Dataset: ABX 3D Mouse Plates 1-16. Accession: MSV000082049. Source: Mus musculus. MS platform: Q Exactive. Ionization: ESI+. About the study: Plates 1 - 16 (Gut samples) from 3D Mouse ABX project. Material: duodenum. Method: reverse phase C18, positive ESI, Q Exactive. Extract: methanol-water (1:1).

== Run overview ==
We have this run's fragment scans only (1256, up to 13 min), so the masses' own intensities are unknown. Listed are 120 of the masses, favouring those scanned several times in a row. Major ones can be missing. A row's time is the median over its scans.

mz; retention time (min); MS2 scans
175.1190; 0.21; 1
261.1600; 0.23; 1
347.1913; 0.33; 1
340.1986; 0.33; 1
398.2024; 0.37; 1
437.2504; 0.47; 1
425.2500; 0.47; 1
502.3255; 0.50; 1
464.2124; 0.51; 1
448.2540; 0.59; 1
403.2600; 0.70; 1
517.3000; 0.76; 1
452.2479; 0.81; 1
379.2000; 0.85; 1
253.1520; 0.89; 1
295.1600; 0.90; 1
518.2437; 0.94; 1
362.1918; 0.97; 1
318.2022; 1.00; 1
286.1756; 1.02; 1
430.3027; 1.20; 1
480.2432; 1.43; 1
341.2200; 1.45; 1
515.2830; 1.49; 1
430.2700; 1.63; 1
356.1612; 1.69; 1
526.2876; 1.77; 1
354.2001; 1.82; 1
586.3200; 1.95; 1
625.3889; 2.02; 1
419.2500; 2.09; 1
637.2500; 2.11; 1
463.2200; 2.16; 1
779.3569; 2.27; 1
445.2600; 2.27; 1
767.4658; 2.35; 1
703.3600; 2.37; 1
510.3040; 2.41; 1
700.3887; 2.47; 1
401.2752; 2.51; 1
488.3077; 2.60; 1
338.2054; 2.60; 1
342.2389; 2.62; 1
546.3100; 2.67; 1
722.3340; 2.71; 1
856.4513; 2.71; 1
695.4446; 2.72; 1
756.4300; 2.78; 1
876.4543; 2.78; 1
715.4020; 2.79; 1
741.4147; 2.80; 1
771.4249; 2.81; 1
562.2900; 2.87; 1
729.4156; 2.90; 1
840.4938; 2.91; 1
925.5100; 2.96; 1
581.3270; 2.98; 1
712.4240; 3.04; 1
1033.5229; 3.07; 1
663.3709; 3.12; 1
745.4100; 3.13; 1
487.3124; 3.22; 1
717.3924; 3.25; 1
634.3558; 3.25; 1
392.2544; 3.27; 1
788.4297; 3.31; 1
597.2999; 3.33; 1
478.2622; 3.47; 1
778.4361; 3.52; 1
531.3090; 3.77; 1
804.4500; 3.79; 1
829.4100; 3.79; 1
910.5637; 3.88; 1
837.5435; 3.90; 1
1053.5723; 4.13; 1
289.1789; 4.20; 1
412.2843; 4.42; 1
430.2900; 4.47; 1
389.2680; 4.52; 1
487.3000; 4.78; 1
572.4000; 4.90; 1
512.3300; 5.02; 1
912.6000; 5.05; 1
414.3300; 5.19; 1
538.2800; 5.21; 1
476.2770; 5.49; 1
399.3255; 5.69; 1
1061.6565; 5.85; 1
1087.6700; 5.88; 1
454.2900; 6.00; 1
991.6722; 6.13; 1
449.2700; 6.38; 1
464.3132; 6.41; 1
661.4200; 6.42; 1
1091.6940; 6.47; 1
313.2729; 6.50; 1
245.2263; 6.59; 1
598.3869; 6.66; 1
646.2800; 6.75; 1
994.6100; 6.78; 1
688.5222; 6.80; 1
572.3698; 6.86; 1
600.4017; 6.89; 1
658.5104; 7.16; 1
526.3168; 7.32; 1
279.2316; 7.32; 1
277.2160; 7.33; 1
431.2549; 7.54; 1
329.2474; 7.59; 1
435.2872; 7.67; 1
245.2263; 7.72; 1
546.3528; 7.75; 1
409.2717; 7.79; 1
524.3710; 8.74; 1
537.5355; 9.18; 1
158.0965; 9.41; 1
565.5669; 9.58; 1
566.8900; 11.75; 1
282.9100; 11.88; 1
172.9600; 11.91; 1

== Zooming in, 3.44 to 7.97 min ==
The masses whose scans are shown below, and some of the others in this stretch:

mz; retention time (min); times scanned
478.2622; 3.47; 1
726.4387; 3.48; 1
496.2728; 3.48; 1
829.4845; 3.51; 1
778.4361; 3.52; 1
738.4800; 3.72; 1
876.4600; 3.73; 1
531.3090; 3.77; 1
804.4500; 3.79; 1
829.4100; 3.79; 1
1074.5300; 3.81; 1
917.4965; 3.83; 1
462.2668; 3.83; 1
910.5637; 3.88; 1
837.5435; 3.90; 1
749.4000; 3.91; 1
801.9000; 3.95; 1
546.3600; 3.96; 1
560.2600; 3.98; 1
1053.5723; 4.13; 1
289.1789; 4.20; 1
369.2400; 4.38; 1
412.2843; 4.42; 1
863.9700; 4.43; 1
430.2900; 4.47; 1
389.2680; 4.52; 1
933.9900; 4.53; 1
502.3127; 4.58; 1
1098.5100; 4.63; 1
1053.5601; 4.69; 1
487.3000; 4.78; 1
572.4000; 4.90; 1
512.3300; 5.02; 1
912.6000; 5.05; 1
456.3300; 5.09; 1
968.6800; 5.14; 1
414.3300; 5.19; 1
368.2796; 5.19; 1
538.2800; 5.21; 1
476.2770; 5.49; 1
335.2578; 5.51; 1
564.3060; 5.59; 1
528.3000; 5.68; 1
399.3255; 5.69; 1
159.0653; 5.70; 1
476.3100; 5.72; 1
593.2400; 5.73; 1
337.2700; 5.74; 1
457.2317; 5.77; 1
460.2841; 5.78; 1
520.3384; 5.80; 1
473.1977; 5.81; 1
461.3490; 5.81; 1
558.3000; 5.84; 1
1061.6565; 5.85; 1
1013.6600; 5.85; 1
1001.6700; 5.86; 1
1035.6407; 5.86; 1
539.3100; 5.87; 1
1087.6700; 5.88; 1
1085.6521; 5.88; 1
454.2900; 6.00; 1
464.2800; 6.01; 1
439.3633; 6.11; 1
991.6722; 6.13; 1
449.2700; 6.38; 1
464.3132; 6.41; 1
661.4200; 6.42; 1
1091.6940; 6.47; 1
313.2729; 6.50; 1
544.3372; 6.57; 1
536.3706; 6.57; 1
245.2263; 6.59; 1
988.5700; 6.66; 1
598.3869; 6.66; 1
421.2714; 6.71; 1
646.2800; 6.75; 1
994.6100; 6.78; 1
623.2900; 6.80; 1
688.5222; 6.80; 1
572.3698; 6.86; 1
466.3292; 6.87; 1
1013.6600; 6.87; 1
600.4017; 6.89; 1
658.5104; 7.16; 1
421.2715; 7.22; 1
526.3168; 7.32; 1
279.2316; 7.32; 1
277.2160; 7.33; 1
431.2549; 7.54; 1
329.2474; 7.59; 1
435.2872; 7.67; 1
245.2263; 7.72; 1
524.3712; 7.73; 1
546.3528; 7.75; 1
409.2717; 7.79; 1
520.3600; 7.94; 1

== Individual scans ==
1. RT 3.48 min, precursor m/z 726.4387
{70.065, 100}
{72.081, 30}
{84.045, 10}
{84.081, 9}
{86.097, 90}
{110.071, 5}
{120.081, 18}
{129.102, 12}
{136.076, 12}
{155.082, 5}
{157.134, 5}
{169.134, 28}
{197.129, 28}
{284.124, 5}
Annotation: By mass alone: 169.134 C9H17N2O+, 157.134 C8H17N2O+, 155.082 C7H11N2O2+, 136.076 C8H10NO+, 120.081 C8H10N+, 110.071 C5H8N3+, 86.097 C5H12N+, 84.081 C5H10N+, 84.045 C4H6NO+, 72.081 C4H10N+, 70.065 C4H8N+. Commonly read as 120.081 (phenylalanine immonium), 86.097 (leucine or isoleucine immonium), 70.065 (proline immonium), though other structures fit. No confident formula. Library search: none.

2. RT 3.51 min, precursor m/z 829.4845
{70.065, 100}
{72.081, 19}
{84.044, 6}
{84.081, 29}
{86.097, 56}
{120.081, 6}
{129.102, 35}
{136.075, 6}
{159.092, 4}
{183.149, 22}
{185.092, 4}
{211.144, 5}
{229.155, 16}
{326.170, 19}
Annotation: By mass alone: 120.081 C8H10N+, 86.097 C5H12N+, 84.081 C5H10N+, 84.044 C4H6NO+, 72.081 C4H10N+, 70.065 C4H8N+. Commonly read as 86.097 (leucine or isoleucine immonium), 84.081 (lysine or pipecolate immonium), 70.065 (proline immonium), though other structures fit. No confident formula. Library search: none.

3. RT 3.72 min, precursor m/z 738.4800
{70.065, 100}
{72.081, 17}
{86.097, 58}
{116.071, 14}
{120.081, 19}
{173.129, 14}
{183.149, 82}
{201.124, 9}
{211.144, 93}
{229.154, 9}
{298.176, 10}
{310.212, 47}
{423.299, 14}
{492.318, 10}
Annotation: By mass alone: 173.129 C8H17N2O2+, 120.081 C8H10N+, 116.071 C5H10NO2+, 86.097 C5H12N+, 72.081 C4H10N+, 70.065 C4H8N+. Commonly read as 120.081 (phenylalanine immonium), 86.097 (leucine or isoleucine immonium), 70.065 (proline immonium), though other structures fit. No confident formula. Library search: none.

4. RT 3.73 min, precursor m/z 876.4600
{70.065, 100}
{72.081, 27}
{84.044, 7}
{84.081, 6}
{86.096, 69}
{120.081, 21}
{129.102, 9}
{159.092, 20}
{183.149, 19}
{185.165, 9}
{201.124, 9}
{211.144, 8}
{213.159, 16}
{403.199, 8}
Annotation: By mass alone: 159.092 C10H11N2+, 120.081 C8H10N+, 86.096 C5H12N+, 84.081 C5H10N+, 84.044 C4H6NO+, 72.081 C4H10N+, 70.065 C4H8N+. Commonly read as 159.092 (tryptophan immonium), 120.081 (phenylalanine immonium), 86.096 (leucine or isoleucine immonium), though other structures fit. No confident formula. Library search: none.

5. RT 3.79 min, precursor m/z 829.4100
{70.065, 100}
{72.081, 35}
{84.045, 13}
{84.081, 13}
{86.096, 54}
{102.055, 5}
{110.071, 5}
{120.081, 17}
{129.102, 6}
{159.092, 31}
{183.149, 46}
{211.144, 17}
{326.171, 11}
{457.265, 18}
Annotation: By mass alone: 159.092 C10H11N2+, 120.081 C8H10N+, 110.071 C5H8N3+, 86.096 C5H12N+, 84.081 C5H10N+, 84.045 C4H6NO+, 72.081 C4H10N+, 70.065 C4H8N+. Commonly read as 159.092 (tryptophan immonium), 120.081 (phenylalanine immonium), 86.096 (leucine or isoleucine immonium), though other structures fit. No confident formula. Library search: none.

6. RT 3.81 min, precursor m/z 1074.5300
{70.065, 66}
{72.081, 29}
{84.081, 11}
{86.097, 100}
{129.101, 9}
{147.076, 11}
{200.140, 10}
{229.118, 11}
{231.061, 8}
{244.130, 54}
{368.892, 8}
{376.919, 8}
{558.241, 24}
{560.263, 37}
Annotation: By mass alone: 147.076 C5H11N2O3+, 86.097 C5H12N+, 84.081 C5H10N+, 72.081 C4H10N+, 70.065 C4H8N+. Commonly read as 86.097 (leucine or isoleucine immonium), 70.065 (proline immonium), though other structures fit. No confident formula. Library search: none.

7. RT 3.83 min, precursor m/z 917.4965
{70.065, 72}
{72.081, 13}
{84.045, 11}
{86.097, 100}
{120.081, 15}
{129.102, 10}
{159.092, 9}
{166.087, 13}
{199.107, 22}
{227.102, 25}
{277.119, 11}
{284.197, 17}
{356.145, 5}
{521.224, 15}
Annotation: Ion C44H69N8O13+, likely [M+H]+ of C44H68N8O13; structure open.
Peaks:
- 70.065 C4H8N+
- 72.081 C4H10N+
- 84.045 C4H6NO+
- 86.097 C5H12N+
- 120.081 C8H10N+
- 159.092 C10H11N2+
- 166.087 C9H12NO2+
- 199.107 C9H15N2O3+
- 227.102 C10H15N2O4+
- 284.197 C14H26N3O3+
- 356.145 C15H22N3O7+

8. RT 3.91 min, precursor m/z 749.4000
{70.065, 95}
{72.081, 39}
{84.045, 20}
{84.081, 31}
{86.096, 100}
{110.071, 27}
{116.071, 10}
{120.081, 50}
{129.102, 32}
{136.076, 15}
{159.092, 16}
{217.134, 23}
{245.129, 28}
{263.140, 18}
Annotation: By mass alone: 159.092 C10H11N2+, 136.076 C8H10NO+, 120.081 C8H10N+, 116.071 C5H10NO2+, 110.071 C5H8N3+, 86.096 C5H12N+, 84.081 C5H10N+, 84.045 C4H6NO+, 72.081 C4H10N+, 70.065 C4H8N+. Commonly read as 159.092 (tryptophan immonium), 136.076 (tyrosine immonium), 120.081 (phenylalanine immonium), though other structures fit. No confident formula. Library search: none.

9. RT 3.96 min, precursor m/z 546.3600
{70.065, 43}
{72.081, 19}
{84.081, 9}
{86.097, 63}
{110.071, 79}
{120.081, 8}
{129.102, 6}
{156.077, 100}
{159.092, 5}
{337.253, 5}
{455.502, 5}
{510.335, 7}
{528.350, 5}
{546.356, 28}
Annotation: By mass alone: 156.077 C6H10N3O2+, 120.081 C8H10N+, 110.071 C5H8N3+, 86.097 C5H12N+, 84.081 C5H10N+, 72.081 C4H10N+, 70.065 C4H8N+. Commonly read as 110.071 (histidine immonium), 86.097 (leucine or isoleucine immonium), 70.065 (proline immonium), though other structures fit. No confident formula. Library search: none.

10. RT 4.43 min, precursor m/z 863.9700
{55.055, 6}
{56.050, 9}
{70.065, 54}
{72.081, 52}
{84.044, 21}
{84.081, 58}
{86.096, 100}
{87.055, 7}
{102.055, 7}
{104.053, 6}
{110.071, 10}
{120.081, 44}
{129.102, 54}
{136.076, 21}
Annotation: By mass alone: 136.076 C8H10NO+, 120.081 C8H10N+, 110.071 C5H8N3+, 102.055 C4H8NO2+, 87.055 C3H7N2O+, 86.096 C5H12N+, 84.081 C5H10N+, 84.044 C4H6NO+, 72.081 C4H10N+, 70.065 C4H8N+, 56.050 C3H6N+, 55.055 C4H7+. Commonly read as 136.076 (tyrosine immonium), 120.081 (phenylalanine immonium), 86.096 (leucine or isoleucine immonium), though other structures fit. No confident formula. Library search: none.

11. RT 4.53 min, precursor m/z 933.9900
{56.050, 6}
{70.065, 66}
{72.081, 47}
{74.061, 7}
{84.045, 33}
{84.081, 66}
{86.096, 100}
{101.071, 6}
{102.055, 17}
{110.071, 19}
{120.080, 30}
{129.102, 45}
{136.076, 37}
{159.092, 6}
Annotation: By mass alone: 159.092 C10H11N2+, 136.076 C8H10NO+, 120.080 C8H10N+, 110.071 C5H8N3+, 102.055 C4H8NO2+, 101.071 C4H9N2O+, 86.096 C5H12N+, 84.081 C5H10N+, 84.045 C4H6NO+, 74.061 C3H8NO+, 72.081 C4H10N+, 70.065 C4H8N+, 56.050 C3H6N+. Commonly read as 136.076 (tyrosine immonium), 120.080 (phenylalanine immonium), 110.071 (histidine immonium), though other structures fit. No confident formula. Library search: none.

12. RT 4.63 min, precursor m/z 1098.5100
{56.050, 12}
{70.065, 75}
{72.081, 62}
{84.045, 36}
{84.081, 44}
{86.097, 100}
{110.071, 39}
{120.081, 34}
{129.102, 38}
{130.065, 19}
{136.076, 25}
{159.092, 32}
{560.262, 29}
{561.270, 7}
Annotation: By mass alone: 159.092 C10H11N2+, 136.076 C8H10NO+, 130.065 C9H8N+, 120.081 C8H10N+, 110.071 C5H8N3+, 86.097 C5H12N+, 84.081 C5H10N+, 84.045 C4H6NO+, 72.081 C4H10N+, 70.065 C4H8N+, 56.050 C3H6N+. Commonly read as 159.092 (tryptophan immonium), 136.076 (tyrosine immonium), 130.065 (indole methylene), though other structures fit. No confident formula. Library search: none.

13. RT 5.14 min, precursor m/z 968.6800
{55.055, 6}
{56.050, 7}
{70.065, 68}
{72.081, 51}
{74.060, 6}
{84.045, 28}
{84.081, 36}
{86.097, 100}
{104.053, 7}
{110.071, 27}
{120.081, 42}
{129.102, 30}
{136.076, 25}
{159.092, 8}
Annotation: By mass alone: 159.092 C10H11N2+, 136.076 C8H10NO+, 120.081 C8H10N+, 110.071 C5H8N3+, 86.097 C5H12N+, 84.081 C5H10N+, 84.045 C4H6NO+, 74.060 C3H8NO+, 72.081 C4H10N+, 70.065 C4H8N+, 56.050 C3H6N+, 55.055 C4H7+. Commonly read as 136.076 (tyrosine immonium), 120.081 (phenylalanine immonium), 110.071 (histidine immonium), though other structures fit. No confident formula. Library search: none.

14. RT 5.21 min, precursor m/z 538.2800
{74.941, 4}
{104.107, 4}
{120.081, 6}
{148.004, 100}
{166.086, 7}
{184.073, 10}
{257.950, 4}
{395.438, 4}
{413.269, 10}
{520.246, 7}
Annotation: [M+Na]+ of C26H45NO7S; a weak lead is Taurocholic acid, CC(CCC(=O)NCCS(=O)(=O)O)C1CCC2C3C(O)CC4CC(O)CCC4(C)C3CC(O)C12C or something close to it. Class: Steroids and steroid derivatives.
Possible structures for C26H45NO7S [M+Na]+ (probability):
- Taurocholic acid, CC(CCC(=O)NCCS(=O)(=O)O)C1CCC2C3C(O)CC4CC(O)CCC4(C)C3CC(O)C12C 0.18
- taurohyocholic acid, CC(CCC(=O)NCCS(=O)(=O)O)C1CCC2C3C(O)C(O)C4CC(O)CCC4(C)C3CCC12C 0.04
- something else 0.78
Peaks:
- 104.107 C5H14NO+
- 120.081 C8H10N+
- 166.086 C9H12NO2+
- 413.269 C21H42NaO4S+

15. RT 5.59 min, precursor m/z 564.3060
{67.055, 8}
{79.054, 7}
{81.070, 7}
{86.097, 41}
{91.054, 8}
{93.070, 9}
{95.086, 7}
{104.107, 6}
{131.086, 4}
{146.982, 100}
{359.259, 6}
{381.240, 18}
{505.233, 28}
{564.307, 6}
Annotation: Probably LPC 20:5, C28H48NO7P, as [M+Na]+.
Peaks:
- 67.055 C5H7+
- 79.054 C6H7+
- 81.070 C6H9+
- 86.097 C5H12N+
- 91.054 C7H7+
- 93.070 C7H9+
- 95.086 C7H11+
- 104.107 C5H14NO+
- 131.086 C10H11+
- 146.982 C2H5NaO4P+
- 359.259 C23H35O3+
- 505.233 C25H39NaO7P+ (loss of C3H9N)
- 564.307 C28H48NNaO7P+ precursor

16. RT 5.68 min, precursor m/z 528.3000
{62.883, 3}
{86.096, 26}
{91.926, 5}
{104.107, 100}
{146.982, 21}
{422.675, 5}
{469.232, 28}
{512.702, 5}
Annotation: By mass alone: 104.107 C5H14NO+, 86.096 C5H12N+. Commonly read as 104.107 (choline), 86.096 (leucine or isoleucine immonium), though other structures fit. No confident formula. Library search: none.

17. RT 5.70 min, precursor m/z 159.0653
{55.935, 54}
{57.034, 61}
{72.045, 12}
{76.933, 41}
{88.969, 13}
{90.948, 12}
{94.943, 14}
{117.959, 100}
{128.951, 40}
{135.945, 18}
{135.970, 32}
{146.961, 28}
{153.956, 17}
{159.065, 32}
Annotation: Ion C7H11O4+, likely [M+H]+ of C7H10O4; structure open. Some main peaks are unassigned, so the spectrum may be mixed.

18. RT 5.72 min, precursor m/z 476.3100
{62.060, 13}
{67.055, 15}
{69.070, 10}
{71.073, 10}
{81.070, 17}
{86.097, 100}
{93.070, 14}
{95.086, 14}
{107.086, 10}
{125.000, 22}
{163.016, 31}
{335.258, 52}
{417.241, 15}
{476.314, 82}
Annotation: By mass alone: 107.086 C8H11+, 95.086 C7H11+, 93.070 C7H9+, 86.097 C5H12N+, 81.070 C6H9+, 69.070 C5H9+, 67.055 C5H7+, 62.060 C2H8NO+. No confident formula. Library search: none.

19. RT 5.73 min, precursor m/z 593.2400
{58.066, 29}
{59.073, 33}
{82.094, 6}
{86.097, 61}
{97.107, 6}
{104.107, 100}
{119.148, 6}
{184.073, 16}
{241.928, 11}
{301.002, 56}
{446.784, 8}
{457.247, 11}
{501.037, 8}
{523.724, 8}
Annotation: By mass alone: 104.107 C5H14NO+, 86.097 C5H12N+, 58.066 C3H8N+. Commonly read as 104.107 (choline), though other structures fit. No confident formula. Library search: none.

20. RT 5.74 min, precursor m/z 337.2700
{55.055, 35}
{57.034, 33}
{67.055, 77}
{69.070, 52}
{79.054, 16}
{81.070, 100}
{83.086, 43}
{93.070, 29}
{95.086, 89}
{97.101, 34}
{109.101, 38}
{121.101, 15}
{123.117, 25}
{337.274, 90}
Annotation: By mass alone: 123.117 C9H15+, 121.101 C9H13+, 109.101 C8H13+, 97.101 C7H13+, 95.086 C7H11+, 93.070 C7H9+, 83.086 C6H11+, 81.070 C6H9+, 79.054 C6H7+, 69.070 C5H9+, 67.055 C5H7+, 57.034 C3H5O+, 55.055 C4H7+. No confident formula. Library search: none.

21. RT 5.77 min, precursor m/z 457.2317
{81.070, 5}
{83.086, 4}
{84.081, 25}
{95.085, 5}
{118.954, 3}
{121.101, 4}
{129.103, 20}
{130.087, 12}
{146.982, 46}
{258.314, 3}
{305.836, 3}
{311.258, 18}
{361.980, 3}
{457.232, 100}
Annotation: By mass alone: 130.087 C6H12NO2+, 121.101 C9H13+, 95.085 C7H11+, 84.081 C5H10N+, 83.086 C6H11+, 81.070 C6H9+. Commonly read as 84.081 (lysine or pipecolate immonium), though other structures fit. No confident formula. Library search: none.

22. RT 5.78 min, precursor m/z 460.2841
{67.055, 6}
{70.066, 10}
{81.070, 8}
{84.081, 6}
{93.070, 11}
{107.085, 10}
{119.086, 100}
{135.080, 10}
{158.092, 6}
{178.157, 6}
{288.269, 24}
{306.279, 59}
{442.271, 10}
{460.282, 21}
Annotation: Ranked ion formulas (unconfirmed): C30H38NO3+, score 0.88. The first would be C30H37NO3 as [M+H]+. Assuming C30H38NO3+: fragment formulas: 135.080 C9H11O+, 119.086 C9H11+, 107.085 C8H11+, 93.070 C7H9+, 84.081 C5H10N+, 81.070 C6H9+, 70.066 C4H8N+, 67.055 C5H7+. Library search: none.

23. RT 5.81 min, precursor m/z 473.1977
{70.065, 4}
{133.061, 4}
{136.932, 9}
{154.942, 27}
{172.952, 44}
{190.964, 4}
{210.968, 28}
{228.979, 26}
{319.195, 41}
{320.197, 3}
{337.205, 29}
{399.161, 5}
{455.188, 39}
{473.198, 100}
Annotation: Neutral losses: H2O to 455.188. By mass alone: 70.065 C4H8N+. No confident formula. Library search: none.

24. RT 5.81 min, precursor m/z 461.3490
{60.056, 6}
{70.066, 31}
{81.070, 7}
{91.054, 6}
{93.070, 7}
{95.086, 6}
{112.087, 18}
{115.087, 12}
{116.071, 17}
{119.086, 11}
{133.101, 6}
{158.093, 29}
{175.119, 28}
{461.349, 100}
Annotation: Probably FA 20:4 amide of arginine, C26H44N4O3, as [M+H]+.
Peaks:
- 70.066 C4H8N+
- 81.070 C6H9+
- 91.054 C7H7+
- 93.070 C7H9+
- 95.086 C7H11+
- 112.087 C5H10N3+
- 115.087 C5H11N2O+
- 116.071 C5H10NO2+
- 119.086 C9H11+
- 133.101 C10H13+
- 158.093 C6H12N3O2+
- 175.119 C6H15N4O2+
- 461.349 C26H45N4O3+ precursor

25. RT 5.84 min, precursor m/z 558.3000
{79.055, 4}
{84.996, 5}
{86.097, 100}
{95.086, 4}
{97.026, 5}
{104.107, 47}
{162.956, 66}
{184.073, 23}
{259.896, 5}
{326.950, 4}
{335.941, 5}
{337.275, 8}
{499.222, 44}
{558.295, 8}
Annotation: By mass alone: 104.107 C5H14NO+, 86.097 C5H12N+. Commonly read as 104.107 (choline), though other structures fit. No confident formula. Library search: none.

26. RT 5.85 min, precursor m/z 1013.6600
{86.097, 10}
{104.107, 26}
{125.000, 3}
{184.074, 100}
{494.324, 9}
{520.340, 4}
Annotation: By mass alone: 104.107 C5H14NO+, 86.097 C5H12N+. Commonly read as 104.107 (choline), though other structures fit. No confident formula. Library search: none.

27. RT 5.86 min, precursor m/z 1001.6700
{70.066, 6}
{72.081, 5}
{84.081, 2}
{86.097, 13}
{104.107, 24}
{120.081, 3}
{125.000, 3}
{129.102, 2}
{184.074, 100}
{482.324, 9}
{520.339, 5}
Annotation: By mass alone: 104.107 C5H14NO+, 86.097 C5H12N+, 70.066 C4H8N+. Commonly read as 104.107 (choline), though other structures fit. No confident formula. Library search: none.

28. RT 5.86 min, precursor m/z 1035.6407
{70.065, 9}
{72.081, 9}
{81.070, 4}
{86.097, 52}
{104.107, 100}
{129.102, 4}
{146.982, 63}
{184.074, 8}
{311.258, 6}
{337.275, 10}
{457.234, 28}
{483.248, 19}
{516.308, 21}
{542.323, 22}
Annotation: Probably LPC 18:3, C26H48NO7P, as [2M+H]+. This ion alone may not settle the call.
Peaks:
- 70.065 C4H8N+
- 72.081 C4H10N+
- 86.097 C5H12N+
- 104.107 C5H14NO+
- 184.074 C5H15NO4P+
- 311.258 C19H35O3+
- 337.275 C21H37O3+
- 516.308 C26H47NO7P+

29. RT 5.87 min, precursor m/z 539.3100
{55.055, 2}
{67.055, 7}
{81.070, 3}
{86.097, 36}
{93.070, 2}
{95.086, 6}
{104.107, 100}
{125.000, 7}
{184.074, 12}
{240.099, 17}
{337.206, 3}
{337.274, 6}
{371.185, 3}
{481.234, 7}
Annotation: Ion formula probably C24H48N2O9P+. This ion alone may not settle the call.
Peaks:
- 67.055 C5H7+
- 86.097 C5H12N+
- 95.086 C7H11+
- 104.107 C5H14NO+
- 125.000 C2H6O4P+
- 184.074 C5H15NO4P+
- 240.099 C8H19NO5P+
- 337.274 C21H37O3+

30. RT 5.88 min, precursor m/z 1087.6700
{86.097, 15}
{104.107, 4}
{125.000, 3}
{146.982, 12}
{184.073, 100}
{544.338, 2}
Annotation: Probably LPC 20:4, C28H50NO7P, as [2M+H]+. This ion alone may not settle the call.
Peaks:
- 86.097 C5H12N+
- 104.107 C5H14NO+
- 184.073 C5H15NO4P+

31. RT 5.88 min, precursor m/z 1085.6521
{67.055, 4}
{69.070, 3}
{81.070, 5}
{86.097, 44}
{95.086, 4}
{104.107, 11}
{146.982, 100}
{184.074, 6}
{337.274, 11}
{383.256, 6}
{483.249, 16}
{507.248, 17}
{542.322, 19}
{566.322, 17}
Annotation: A weak lead: LPC 19:3, C27H50NO7P, [2M+Na]+. This ion alone may not settle the call.
Peaks:
- 67.055 C5H7+
- 81.070 C6H9+
- 86.097 C5H12N+
- 95.086 C7H11+
- 104.107 C5H14NO+
- 146.982 C2H5NaO4P+

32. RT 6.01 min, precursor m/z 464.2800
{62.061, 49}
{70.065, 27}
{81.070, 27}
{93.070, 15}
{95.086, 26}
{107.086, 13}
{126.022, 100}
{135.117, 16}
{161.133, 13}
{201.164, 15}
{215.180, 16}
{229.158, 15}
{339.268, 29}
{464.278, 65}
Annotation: By mass alone: 161.133 C12H17+, 135.117 C10H15+, 107.086 C8H11+, 95.086 C7H11+, 93.070 C7H9+, 81.070 C6H9+, 70.065 C4H8N+, 62.061 C2H8NO+. Commonly read as 70.065 (proline immonium), though other structures fit. No confident formula. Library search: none.

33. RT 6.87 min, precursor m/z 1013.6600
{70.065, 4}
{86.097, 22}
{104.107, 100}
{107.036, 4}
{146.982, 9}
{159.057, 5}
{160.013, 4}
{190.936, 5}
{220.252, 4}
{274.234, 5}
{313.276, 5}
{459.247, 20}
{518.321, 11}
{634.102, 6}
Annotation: By mass alone: 104.107 C5H14NO+, 86.097 C5H12N+. Commonly read as 104.107 (choline), 86.097 (leucine or isoleucine immonium), though other structures fit. No confident formula. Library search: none.

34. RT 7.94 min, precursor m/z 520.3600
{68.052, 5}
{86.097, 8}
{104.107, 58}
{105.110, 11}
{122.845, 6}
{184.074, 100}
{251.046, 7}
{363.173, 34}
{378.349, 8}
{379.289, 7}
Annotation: By mass alone: 104.107 C5H14NO+, 86.097 C5H12N+. Commonly read as 104.107 (choline), though other structures fit. No confident formula. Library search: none.

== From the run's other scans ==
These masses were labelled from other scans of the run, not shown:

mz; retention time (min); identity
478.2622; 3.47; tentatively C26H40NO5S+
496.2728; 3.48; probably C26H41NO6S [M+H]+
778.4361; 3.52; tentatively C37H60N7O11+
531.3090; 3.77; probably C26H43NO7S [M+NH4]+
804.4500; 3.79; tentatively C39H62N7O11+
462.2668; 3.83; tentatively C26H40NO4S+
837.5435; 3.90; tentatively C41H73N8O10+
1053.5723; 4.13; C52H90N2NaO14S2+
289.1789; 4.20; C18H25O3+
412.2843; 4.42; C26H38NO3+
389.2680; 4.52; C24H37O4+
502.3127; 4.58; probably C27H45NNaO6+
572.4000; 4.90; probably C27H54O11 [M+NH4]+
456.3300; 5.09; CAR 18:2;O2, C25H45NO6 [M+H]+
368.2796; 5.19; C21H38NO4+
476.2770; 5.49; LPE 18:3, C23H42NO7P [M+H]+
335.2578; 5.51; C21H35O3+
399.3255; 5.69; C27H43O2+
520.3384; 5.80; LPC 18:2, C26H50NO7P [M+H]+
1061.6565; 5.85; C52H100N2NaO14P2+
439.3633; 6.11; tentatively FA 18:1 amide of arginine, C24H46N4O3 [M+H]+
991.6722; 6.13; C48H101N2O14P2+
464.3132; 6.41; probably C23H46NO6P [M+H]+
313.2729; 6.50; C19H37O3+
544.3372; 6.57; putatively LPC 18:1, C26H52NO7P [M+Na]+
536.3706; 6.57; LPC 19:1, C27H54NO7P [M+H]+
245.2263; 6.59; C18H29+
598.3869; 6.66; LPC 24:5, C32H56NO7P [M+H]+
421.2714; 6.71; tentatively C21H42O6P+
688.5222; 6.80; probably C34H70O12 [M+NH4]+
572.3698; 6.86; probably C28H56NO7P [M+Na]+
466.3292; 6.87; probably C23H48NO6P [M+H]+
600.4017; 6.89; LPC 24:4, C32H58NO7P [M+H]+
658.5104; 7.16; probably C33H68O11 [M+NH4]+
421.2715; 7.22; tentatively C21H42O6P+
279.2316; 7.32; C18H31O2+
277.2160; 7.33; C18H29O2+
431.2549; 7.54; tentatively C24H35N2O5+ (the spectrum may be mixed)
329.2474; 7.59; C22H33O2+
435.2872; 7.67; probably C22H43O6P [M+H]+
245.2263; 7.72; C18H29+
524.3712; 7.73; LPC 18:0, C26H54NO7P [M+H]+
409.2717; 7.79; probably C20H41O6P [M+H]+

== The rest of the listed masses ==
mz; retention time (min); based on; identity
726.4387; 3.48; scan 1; unknown
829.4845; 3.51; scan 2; unknown
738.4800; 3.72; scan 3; unknown
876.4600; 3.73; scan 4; unknown
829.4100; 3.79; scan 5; unknown
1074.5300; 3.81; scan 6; unknown
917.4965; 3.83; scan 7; probably C44H68N8O13 [M+H]+
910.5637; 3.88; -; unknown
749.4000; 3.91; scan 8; unknown
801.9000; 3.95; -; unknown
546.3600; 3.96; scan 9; unknown
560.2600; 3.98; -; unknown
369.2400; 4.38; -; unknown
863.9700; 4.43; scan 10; unknown
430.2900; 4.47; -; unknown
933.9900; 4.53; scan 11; unknown
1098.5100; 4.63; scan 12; unknown
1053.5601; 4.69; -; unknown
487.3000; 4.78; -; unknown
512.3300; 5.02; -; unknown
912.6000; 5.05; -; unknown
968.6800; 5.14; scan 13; unknown
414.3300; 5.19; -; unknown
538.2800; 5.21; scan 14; tentatively Taurocholic acid or an isomer, C26H45NO7S [M+Na]+
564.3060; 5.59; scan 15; likely LPC 20:5, C28H48NO7P [M+Na]+
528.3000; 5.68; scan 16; unknown
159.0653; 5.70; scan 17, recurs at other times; probably C7H10O4 [M+H]+ (the spectrum may be mixed) (perhaps background, or a peak's tail)
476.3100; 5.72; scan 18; unknown
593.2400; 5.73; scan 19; unknown
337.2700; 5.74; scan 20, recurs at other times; unknown (perhaps background, or a peak's tail)
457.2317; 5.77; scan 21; unknown
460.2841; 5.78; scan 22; unknown
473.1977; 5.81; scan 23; unknown
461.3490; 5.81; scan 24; likely FA 20:4 amide of arginine, C26H44N4O3 [M+H]+
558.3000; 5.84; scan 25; unknown
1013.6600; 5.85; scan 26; unknown
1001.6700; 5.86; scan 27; unknown
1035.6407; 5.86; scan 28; likely LPC 18:3, C26H48NO7P [2M+H]+
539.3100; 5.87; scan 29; tentatively C24H48N2O9P+
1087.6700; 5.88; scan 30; likely LPC 20:4, C28H50NO7P [2M+H]+
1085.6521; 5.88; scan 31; tentatively LPC 19:3, C27H50NO7P [2M+Na]+
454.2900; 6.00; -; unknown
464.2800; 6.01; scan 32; unknown
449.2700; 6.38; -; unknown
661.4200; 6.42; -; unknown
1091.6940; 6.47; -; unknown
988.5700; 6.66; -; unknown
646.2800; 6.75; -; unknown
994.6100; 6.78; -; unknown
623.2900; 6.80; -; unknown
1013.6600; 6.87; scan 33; unknown
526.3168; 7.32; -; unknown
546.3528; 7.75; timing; probably [M+Na]+ of the molecule that gives 524.3712 (LPC 18:0)
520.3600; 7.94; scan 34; unknown

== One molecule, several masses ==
- At 7.73 min, 2 masses probably come from one molecule, LPC 18:0 (C26H54NO7P): 524.3712 [M+H]+ and 546.3528 [M+Na]+.